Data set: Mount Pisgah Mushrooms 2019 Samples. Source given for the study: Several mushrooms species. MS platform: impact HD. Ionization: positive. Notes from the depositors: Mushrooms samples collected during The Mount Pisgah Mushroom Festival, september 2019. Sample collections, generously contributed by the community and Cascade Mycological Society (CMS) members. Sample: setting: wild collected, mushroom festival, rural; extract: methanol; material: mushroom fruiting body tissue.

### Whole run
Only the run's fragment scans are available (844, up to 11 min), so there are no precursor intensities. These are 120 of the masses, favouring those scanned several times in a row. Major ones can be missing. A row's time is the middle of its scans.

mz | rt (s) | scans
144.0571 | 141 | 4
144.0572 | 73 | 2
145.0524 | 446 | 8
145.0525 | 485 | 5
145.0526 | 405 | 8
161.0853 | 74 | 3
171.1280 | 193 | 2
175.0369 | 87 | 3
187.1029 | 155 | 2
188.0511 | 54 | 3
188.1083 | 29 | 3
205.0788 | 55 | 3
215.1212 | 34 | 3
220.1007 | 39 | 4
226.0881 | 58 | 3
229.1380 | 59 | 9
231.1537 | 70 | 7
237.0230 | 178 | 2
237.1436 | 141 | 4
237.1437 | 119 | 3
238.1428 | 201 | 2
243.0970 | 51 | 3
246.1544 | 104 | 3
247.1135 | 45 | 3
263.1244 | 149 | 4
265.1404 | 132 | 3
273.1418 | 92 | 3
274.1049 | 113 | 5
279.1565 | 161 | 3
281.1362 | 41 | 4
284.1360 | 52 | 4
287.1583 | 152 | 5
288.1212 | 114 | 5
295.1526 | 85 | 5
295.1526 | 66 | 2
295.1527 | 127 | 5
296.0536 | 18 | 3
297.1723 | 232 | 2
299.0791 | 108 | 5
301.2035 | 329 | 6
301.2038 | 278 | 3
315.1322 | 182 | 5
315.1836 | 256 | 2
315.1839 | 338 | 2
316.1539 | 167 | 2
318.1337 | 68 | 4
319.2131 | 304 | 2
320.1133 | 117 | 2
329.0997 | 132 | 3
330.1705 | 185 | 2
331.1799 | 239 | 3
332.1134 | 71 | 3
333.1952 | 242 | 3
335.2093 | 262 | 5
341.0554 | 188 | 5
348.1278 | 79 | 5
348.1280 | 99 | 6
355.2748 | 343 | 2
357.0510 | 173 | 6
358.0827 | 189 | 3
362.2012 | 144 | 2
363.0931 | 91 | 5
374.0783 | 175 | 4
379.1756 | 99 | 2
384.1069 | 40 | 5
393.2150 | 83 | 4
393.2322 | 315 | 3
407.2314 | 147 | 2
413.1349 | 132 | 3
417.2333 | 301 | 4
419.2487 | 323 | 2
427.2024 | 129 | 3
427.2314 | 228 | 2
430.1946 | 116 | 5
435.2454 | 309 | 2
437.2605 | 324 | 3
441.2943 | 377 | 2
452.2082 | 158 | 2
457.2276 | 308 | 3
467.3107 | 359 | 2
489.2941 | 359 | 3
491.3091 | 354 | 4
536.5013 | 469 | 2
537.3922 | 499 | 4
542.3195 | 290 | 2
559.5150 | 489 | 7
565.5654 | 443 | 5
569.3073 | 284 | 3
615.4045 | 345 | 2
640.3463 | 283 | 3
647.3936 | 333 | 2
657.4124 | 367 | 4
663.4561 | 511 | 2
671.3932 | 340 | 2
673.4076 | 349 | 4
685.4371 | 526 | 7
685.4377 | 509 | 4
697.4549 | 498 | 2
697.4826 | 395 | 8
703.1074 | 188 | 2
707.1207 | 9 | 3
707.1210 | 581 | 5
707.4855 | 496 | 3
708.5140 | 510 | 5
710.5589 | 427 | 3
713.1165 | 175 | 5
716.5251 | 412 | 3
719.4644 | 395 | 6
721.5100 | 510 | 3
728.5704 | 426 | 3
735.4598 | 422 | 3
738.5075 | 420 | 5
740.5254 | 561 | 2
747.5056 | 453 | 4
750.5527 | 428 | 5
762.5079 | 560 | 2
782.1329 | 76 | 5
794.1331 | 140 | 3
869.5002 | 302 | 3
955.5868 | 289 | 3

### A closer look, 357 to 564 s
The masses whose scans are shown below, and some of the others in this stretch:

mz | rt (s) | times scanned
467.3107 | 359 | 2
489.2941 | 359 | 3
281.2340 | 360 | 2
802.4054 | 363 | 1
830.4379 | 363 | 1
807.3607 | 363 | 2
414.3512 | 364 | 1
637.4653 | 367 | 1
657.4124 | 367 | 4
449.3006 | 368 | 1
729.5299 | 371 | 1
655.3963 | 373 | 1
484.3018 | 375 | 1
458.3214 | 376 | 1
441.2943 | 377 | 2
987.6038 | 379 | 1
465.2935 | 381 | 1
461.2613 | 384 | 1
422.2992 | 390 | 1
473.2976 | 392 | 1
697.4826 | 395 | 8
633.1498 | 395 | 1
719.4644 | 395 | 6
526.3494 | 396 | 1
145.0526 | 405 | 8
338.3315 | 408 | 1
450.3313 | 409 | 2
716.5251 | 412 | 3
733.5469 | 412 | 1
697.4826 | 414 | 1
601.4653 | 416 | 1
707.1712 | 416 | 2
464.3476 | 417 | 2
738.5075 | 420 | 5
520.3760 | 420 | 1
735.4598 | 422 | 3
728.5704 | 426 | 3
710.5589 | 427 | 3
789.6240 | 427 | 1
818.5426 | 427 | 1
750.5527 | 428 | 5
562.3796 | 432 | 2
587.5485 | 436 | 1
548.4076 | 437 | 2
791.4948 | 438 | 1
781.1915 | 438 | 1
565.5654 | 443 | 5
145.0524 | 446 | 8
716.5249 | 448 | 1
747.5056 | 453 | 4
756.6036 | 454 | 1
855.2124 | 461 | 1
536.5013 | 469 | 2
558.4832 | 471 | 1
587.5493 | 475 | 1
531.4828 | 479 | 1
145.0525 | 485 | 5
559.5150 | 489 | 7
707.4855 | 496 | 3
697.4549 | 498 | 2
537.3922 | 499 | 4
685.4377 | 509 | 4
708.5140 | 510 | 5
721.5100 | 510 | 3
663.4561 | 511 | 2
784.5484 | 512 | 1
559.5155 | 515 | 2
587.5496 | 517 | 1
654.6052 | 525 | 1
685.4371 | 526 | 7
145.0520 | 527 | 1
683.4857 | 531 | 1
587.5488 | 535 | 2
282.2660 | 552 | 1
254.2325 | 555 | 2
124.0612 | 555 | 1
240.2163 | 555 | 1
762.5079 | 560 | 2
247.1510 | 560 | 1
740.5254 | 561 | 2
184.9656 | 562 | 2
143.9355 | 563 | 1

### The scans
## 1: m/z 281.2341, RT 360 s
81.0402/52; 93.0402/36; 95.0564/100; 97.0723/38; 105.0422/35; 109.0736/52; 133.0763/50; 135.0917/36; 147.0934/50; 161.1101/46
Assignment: Fragments with one fitting formula: 135.0917 C8H11N2+. Formula: undetermined. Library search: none.

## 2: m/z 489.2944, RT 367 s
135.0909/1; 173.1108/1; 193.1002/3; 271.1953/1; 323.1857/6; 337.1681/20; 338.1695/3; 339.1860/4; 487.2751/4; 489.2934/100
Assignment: Fragments with one fitting formula: 135.0909 C8H11N2+. Formula: undetermined. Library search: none.

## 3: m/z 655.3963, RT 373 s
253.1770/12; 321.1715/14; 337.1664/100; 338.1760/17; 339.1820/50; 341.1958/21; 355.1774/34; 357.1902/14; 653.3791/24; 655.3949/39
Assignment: Ion C40H56NaO6+, likely [M+Na]+ of C40H56O6; structure open. This scan alone may not settle the call.
Peak assignments: 253.1770 C13H26NaO3+ | 337.1664 C18H25O6+ | 339.1820 C18H27O6+ | 341.1958 C18H29O6+ | 655.3949 precursor

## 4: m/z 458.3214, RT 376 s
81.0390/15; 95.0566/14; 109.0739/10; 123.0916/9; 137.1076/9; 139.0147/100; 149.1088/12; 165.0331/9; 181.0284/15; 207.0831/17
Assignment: Fragments with one fitting formula: 137.1076 C8H13N2+, 123.0916 C7H11N2+. Formula: undetermined. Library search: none.

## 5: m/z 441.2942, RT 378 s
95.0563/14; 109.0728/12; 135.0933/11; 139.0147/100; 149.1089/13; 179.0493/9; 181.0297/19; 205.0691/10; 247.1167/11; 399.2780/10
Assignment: Formula: undetermined. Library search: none.

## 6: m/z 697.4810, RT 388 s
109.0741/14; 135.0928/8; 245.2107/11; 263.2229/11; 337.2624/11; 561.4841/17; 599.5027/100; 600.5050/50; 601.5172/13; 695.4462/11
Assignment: Ion C39H70O8P+, likely [M+H]+ of C39H69O8P; structure open. Likely class: Glycerophospholipids.
Peak assignments: 245.2107 C14H29O3+ | 263.2229 C14H31O4+ | 599.5027 C39H67O4+ (loss of H3PO4) | 601.5172 C39H69O4+ (loss of HO4P)

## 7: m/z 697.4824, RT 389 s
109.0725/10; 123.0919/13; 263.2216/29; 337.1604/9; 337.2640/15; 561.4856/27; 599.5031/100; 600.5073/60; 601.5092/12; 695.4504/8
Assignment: Ion C39H70O8P+, likely [M+H]+ of C39H69O8P; structure open. Likely class: Glycerophospholipids.
Peak assignments: 263.2216 C14H31O4+ | 561.4856 C36H65O4+ | 599.5031 C39H67O4+ (loss of H3PO4)

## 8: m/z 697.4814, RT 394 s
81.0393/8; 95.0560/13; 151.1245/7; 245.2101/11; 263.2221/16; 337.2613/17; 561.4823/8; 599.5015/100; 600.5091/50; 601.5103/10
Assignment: Ion C39H70O8P+, likely [M+H]+ of C39H69O8P; structure open. Likely class: Glycerophospholipids.
Peak assignments: 245.2101 C14H29O3+ | 263.2221 C14H31O4+ | 599.5015 C39H67O4+ (loss of H3PO4) | 600.5091 C39H68O4+•

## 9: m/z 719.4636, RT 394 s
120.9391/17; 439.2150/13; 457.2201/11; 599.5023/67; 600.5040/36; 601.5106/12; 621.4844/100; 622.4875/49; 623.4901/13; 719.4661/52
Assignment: Appears at about the same time as scan 6, and together they fit one molecule, C39H69O8P, as [M+H]+ there and [M+Na]+ here. So this ion is probably C39H69NaO8P+.
Peak assignments: 599.5023 C37H68NaO4+ | 621.4844 C39H66NaO4+ (loss of H3PO4)

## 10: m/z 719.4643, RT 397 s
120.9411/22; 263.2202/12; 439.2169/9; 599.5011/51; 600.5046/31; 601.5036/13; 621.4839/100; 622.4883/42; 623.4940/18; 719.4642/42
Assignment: Elutes with scan 6, and the two masses fit one molecule, C39H69O8P, as [M+H]+ there and [M+Na]+ here. That would make the ion C39H69NaO8P+.
Peak assignments: 599.5011 C37H68NaO4+ | 621.4839 C39H66NaO4+ (loss of H3PO4) | 719.4642 precursor

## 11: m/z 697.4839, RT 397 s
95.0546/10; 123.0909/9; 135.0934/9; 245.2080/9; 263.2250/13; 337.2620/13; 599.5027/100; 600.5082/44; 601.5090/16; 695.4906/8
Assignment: Probably PA 36:4, C39H69O8P, as [M+H]+.
Peak assignments: 599.5027 C39H67O4+ (loss of H3PO4)

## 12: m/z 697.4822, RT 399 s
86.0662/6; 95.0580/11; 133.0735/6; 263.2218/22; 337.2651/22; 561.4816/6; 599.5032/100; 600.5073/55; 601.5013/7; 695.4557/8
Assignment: Ion C39H70O8P+, likely [M+H]+ of C39H69O8P; structure open. Likely class: Glycerophospholipids.
Peak assignments: 263.2218 C14H31O4+ | 599.5032 C39H67O4+ (loss of H3PO4)

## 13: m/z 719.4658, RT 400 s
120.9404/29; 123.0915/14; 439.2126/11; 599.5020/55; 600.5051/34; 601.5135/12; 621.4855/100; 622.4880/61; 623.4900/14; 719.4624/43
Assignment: Comes out with scan 11, and together they fit one molecule, C39H69O8P, as [M+H]+ there and [M+Na]+ here. The ion is then C39H69NaO8P+.

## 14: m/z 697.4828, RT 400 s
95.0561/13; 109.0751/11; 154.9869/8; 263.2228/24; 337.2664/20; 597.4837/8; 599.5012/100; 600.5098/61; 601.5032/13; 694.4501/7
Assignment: Ion C39H70O8P+, likely [M+H]+ of C39H69O8P; structure open. Likely class: Glycerophospholipids.
Peak assignments: 263.2228 C14H31O4+ | 599.5012 C39H67O4+ (loss of H3PO4) | 600.5098 C39H68O4+•

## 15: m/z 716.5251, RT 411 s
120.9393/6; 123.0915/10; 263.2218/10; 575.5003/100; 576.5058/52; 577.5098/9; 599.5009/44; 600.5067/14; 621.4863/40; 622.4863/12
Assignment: PE 34:2, C39H74NO8P, [M+H]+; phosphatidylethanolamine by its class-specific fragments.
Peak assignments: 263.2218 C14H31O4+ | 575.5003 C37H67O4+ | 621.4863 C34H70O7P+ (loss of C5H5NO)

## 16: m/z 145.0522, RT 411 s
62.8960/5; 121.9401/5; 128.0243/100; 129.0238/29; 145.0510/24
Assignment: Best ion formula, uncertain: C6H10ClN2+. This scan alone may not settle the call.

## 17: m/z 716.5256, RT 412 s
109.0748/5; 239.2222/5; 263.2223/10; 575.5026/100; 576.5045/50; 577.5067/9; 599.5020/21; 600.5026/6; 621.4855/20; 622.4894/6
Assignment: Fragments are those of a phosphatidylethanolamine. Mass fits PE 34:2, C39H74NO8P, as [M+H]+.
Peak assignments: 263.2223 C14H31O4+ | 575.5026 C37H67O4+ | 621.4855 C34H70O7P+ (loss of C5H5NO)

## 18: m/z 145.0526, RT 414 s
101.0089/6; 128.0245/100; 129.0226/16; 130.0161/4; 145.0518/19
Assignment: Best ion formula, uncertain: C6H10ClN2+. This scan alone may not settle the call.

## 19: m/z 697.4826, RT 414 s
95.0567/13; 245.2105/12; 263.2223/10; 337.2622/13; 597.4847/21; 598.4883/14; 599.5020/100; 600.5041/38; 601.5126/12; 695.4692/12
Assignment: Ion C39H70O8P+, likely [M+H]+ of C39H69O8P; structure open. Likely class: Glycerophospholipids.
Peak assignments: 245.2105 C14H29O3+ | 263.2223 C14H31O4+ | 597.4847 C39H65O4+ | 599.5020 C39H67O4+ (loss of H3PO4)

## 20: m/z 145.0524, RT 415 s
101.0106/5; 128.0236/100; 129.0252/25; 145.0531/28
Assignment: Best ion formula, uncertain: C6H10ClN2+. This scan alone may not settle the call.

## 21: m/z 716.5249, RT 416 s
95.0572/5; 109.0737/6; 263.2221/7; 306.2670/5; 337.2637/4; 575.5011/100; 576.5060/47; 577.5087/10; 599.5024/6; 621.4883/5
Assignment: Level 3: PE 34:2 | C39H74NO8P | [M+H]+.
Peak assignments: 263.2221 C14H31O4+ | 575.5011 C37H67O4+

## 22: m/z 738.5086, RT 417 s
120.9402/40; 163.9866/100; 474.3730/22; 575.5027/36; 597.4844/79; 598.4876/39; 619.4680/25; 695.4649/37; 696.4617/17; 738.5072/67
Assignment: Probably PE 36:5, C41H72NO8P, as [M+H]+. This scan alone may not settle the call.
Peak assignments: 474.3730 C26H53NO4P+ | 575.5027 C37H67O4+ | 619.4680 C34H68O7P+ | 695.4649 C39H68O8P+ (loss of C2H5N) | 696.4617 C38H67NO8P+ (loss of C3H6) | 738.5072 precursor

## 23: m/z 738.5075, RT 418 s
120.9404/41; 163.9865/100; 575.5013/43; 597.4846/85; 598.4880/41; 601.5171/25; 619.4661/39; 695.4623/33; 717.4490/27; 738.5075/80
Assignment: Best ion formula, uncertain: C41H73NO8P+. This scan alone may not settle the call.

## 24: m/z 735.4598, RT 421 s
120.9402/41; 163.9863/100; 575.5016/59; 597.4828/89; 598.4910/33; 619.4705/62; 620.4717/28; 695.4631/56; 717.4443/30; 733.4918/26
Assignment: Best ion formula, uncertain: C39H69NaO9P+. This scan alone may not settle the call.
Peak assignments: 597.4828 C37H66NaO4+ | 598.4910 C37H67NaO4+• | 717.4443 C39H67NaO8P+ (loss of H2O)

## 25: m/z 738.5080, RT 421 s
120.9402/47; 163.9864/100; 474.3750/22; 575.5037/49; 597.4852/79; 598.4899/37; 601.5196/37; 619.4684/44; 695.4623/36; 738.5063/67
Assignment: Best ion formula, uncertain: C41H73NO8P+. This scan alone may not settle the call.
Peak assignments: 575.5037 C37H67O4+ | 601.5196 C39H69O4+ | 619.4684 C34H68O7P+ | 695.4623 C39H68O8P+ (loss of C2H5N) | 738.5063 precursor

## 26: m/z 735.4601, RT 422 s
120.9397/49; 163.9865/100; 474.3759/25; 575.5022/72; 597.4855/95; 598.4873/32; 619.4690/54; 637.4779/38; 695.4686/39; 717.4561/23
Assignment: Best ion formula, uncertain: C39H69NaO9P+. This scan alone may not settle the call.
Peak assignments: 597.4855 C37H66NaO4+ | 637.4779 C39H66NaO5+ (loss of H3PO4)

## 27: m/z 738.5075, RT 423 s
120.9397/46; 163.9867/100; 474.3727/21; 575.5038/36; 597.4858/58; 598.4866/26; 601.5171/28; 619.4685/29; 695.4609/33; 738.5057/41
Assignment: A weak lead: PE 36:5, C41H72NO8P, [M+H]+. This scan alone may not settle the call.
Peak assignments: 474.3727 C26H53NO4P+ | 575.5038 C37H67O4+ | 601.5171 C39H69O4+ | 619.4685 C34H68O7P+ | 695.4609 C39H68O8P+ (loss of C2H5N) | 738.5057 precursor

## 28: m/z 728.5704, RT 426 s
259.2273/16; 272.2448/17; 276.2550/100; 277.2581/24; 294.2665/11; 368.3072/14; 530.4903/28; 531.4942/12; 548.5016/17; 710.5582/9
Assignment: Best ion formula, uncertain: C41H78NO9+. This scan alone may not settle the call.

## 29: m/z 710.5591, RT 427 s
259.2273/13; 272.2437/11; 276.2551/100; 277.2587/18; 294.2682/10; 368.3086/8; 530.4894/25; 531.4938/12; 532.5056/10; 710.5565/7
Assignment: Best ion formula, uncertain: C41H76NO8+. This scan alone may not settle the call.

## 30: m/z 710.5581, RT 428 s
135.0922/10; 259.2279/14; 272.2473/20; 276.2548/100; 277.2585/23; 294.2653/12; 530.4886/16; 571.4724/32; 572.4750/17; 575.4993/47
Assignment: Best ion formula, uncertain: C41H76NO8+. This scan alone may not settle the call.

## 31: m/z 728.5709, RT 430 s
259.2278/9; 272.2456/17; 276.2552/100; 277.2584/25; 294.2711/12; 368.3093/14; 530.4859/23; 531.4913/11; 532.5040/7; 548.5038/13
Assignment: Best ion formula, uncertain: C41H78NO9+. This scan alone may not settle the call.

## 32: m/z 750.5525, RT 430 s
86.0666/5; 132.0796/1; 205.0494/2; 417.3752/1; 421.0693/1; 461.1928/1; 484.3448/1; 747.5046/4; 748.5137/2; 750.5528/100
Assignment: Best ion formula, uncertain: C41H77NNaO9+. This scan alone may not settle the call.

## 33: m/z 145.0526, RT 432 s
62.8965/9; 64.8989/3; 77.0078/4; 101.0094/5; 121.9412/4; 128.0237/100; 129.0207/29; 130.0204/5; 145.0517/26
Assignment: Best ion formula, uncertain: C6H10ClN2+. This scan alone may not settle the call.

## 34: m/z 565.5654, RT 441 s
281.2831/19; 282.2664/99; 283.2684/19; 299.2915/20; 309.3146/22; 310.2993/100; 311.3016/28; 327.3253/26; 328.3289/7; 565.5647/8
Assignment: Ranked ion formulas (unconfirmed): C36H73N2O2+, score 0.15. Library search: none.

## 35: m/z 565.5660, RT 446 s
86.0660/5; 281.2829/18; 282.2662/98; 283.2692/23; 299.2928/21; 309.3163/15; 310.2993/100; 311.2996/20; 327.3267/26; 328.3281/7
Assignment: Ranked ion formulas (unconfirmed): C36H73N2O2+, score 0.34. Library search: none.

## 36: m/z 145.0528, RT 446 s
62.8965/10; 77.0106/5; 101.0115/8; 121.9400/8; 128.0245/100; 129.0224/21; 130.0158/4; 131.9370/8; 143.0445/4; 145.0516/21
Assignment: Ranked ion formulas (unconfirmed): C4H6FN4O+, score 0.13. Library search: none.

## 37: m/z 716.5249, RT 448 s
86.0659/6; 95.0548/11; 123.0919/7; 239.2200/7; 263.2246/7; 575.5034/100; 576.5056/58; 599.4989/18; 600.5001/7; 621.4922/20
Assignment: [M+H]+ of PE 34:2, C39H74NO8P (rule-based lipid annotation).
Peak assignments: 575.5034 C37H67O4+

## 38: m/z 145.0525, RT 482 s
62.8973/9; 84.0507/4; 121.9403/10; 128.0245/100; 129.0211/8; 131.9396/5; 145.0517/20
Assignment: Losses from the precursor: NH3 to 128.0245. Ranked ion formulas (unconfirmed): C4H6FN4O+, score 0.14. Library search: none.

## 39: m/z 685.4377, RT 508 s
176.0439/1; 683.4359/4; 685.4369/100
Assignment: Ion formula C42H63NaO4P+; adduct and structure open. Another ion of the same compound would help confirm this.

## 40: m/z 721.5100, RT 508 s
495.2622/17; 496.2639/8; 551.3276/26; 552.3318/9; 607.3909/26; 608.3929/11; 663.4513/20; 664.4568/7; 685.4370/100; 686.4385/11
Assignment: Best ion formula, uncertain: C44H70N2O4P+. Another ion of the same compound would help confirm this. Some main peaks are unassigned, so the spectrum may be mixed.

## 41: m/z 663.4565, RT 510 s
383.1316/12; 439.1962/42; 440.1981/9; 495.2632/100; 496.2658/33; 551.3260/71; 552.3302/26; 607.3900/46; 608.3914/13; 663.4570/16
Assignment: Likely Tris(2,4-di-tert-butylphenyl)phosphate, CC(C)(C)c1ccc(OP(=O)(Oc2ccc(C(C)(C)C)cc2C(C)(C)C)Oc2ccc(C(C)(C)C)cc2C(C)(C)C)c(C(C)(C)C)c1 (C42H63O4P, [M+H]+). Likely class: Organic phosphoric acids and derivatives.
Chance of each structure for C42H63O4P [M+H]+: Tris(2,4-di-tert-butylphenyl)phosphate, CC(C)(C)c1ccc(OP(=O)(Oc2ccc(C(C)(C)C)cc2C(C)(C)C)Oc2ccc(C(C)(C)C)cc2C(C)(C)C)c(C(C)(C)C)c1: 0.83 | something else: 0.17
Peak assignments: 495.2632 C30H40O4P+ | 551.3260 C34H48O4P+ | 607.3900 C38H56O4P+ (loss of C4H8) | 663.4570 precursor

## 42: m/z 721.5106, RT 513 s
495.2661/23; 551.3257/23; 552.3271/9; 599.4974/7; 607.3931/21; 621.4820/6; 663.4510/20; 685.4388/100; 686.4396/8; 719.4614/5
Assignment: Best ion formula, uncertain: C44H70N2O4P+. Another ion of the same compound would help confirm this. Some main peaks are unassigned, so the spectrum may be mixed.

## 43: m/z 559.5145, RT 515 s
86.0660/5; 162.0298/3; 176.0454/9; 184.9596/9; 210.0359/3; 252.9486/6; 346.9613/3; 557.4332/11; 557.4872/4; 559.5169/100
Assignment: Likely inorganic or metal-containing ion. This scan alone may not settle the call.

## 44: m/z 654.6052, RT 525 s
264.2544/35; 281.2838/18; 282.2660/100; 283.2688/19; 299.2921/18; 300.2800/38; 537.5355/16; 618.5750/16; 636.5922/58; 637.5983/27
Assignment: Best ion formula, uncertain: C40H80NO5+.

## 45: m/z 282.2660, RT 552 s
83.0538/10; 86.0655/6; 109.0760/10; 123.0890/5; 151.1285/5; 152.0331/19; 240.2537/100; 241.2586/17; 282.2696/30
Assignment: Losses from the precursor: C2H2O to 240.2537. Fragments with one fitting formula: 109.0760 C6H9N2+. Formula: undetermined. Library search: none.

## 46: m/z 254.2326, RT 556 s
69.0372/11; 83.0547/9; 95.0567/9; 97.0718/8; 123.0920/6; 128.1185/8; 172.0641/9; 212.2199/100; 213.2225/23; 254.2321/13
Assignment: Fragments with one fitting formula: 123.0920 C7H11N2+. Formula: undetermined. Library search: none.

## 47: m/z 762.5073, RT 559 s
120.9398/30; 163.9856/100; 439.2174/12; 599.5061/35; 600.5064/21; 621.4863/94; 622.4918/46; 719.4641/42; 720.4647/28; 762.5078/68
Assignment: Ion formula C41H74NNaO8P+; adduct and structure open. Likely class: Glycerophospholipids. Another ion of the same compound would help confirm this.
Peak assignments: 599.5061 C39H67O4+ | 719.4641 C39H69NaO8P+ (loss of C2H5N) | 762.5078 precursor

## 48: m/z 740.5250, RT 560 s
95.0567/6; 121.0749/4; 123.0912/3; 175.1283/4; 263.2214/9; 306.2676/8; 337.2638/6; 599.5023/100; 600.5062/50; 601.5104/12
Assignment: [M+H]+ of PE 36:4, C41H74NO8P (rule-based lipid annotation).
Peak assignments: 263.2214 C14H31O4+ | 599.5023 C39H67O4+

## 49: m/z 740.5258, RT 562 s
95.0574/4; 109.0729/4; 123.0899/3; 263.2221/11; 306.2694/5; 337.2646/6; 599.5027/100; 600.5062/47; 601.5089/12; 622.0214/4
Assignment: PE 36:4, C41H74NO8P, [M+H]+; phosphatidylethanolamine by its class-specific fragments.
Peak assignments: 263.2221 C14H31O4+ | 599.5027 C39H67O4+

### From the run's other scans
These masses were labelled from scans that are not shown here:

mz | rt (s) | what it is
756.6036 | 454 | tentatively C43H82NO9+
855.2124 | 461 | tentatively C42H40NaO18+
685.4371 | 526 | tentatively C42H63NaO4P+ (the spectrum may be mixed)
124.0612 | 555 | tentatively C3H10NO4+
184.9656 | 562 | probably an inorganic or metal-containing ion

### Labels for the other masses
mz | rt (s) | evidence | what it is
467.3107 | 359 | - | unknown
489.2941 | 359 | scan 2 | unknown
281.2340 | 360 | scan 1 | unknown
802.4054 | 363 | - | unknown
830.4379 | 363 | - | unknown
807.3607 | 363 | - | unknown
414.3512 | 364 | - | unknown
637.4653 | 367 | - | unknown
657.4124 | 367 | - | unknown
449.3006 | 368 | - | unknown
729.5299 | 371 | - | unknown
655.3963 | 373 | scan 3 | probably C40H56O6 [M+Na]+
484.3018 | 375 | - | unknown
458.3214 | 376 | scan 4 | unknown
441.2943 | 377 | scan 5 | unknown
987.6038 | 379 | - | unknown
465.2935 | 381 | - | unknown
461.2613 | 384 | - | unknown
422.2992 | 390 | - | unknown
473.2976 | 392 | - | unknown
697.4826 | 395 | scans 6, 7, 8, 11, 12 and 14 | likely PA 36:4, C39H69O8P [M+H]+
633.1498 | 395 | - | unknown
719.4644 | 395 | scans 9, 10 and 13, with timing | probably [M+Na]+ of the molecule that gives 697.4826 (likely PA 36:4)
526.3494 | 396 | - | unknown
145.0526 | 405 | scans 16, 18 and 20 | tentatively C6H10ClN2+
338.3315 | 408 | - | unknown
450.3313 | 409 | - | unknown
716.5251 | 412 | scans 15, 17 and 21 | PE 34:2, C39H74NO8P [M+H]+
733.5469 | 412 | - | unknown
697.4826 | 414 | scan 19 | probably C39H69O8P [M+H]+
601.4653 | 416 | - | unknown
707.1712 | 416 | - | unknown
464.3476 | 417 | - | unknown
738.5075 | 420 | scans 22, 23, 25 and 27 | likely PE 36:5, C41H72NO8P [M+H]+
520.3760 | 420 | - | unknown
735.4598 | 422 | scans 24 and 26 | tentatively C39H69NaO9P+
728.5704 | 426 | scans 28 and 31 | tentatively C41H78NO9+
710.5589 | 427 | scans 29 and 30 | tentatively C41H76NO8+
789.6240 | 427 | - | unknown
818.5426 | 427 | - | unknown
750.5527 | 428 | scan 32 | tentatively C41H77NNaO9+
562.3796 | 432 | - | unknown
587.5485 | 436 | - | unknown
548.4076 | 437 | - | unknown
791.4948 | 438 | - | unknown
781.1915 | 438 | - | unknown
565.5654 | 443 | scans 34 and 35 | unknown
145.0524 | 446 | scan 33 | tentatively C6H10ClN2+
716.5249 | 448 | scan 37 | PE 34:2, C39H74NO8P [M+H]+
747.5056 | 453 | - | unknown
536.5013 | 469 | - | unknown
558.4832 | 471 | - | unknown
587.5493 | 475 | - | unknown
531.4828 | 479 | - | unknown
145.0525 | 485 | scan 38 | unknown
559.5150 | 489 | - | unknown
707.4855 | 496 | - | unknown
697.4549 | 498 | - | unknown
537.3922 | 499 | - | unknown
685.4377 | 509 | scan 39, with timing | probably [M+Na]+ of the molecule that gives 663.4561 (likely Tris(2,4-di-tert-butylphenyl)phosphate), usually a lab contaminant
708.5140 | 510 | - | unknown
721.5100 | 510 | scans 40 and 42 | tentatively C44H70N2O4P+ (the spectrum may be mixed)
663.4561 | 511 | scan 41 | likely Tris(2,4-di-tert-butylphenyl)phosphate, C42H63O4P [M+H]+, usually a lab contaminant
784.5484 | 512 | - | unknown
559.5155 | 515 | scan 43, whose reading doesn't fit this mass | unknown
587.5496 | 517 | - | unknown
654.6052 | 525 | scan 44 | tentatively C40H80NO5+
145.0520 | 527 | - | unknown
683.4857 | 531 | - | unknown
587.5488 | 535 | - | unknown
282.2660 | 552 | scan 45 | unknown
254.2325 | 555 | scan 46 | unknown
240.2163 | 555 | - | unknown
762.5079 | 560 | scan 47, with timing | probably [M+Na]+ of the molecule that gives 740.5254 (PE 36:4)
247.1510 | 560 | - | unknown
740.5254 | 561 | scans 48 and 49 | PE 36:4, C41H74NO8P [M+H]+
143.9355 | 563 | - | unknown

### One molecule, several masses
- At 395 s, 2 masses probably come from one molecule, likely PA 36:4 (C39H69O8P): 697.4826 [M+H]+ and 719.4644 [M+Na]+.
- At 511 s, 2 masses probably come from one molecule, likely Tris(2,4-di-tert-butylphenyl)phosphate (C42H63O4P), usually a lab contaminant: 663.4561 [M+H]+ and 685.4377 [M+Na]+.
- At 561 s, 2 masses probably come from one molecule, PE 36:4 (C41H74NO8P): 740.5254 [M+H]+ and 762.5079 [M+Na]+.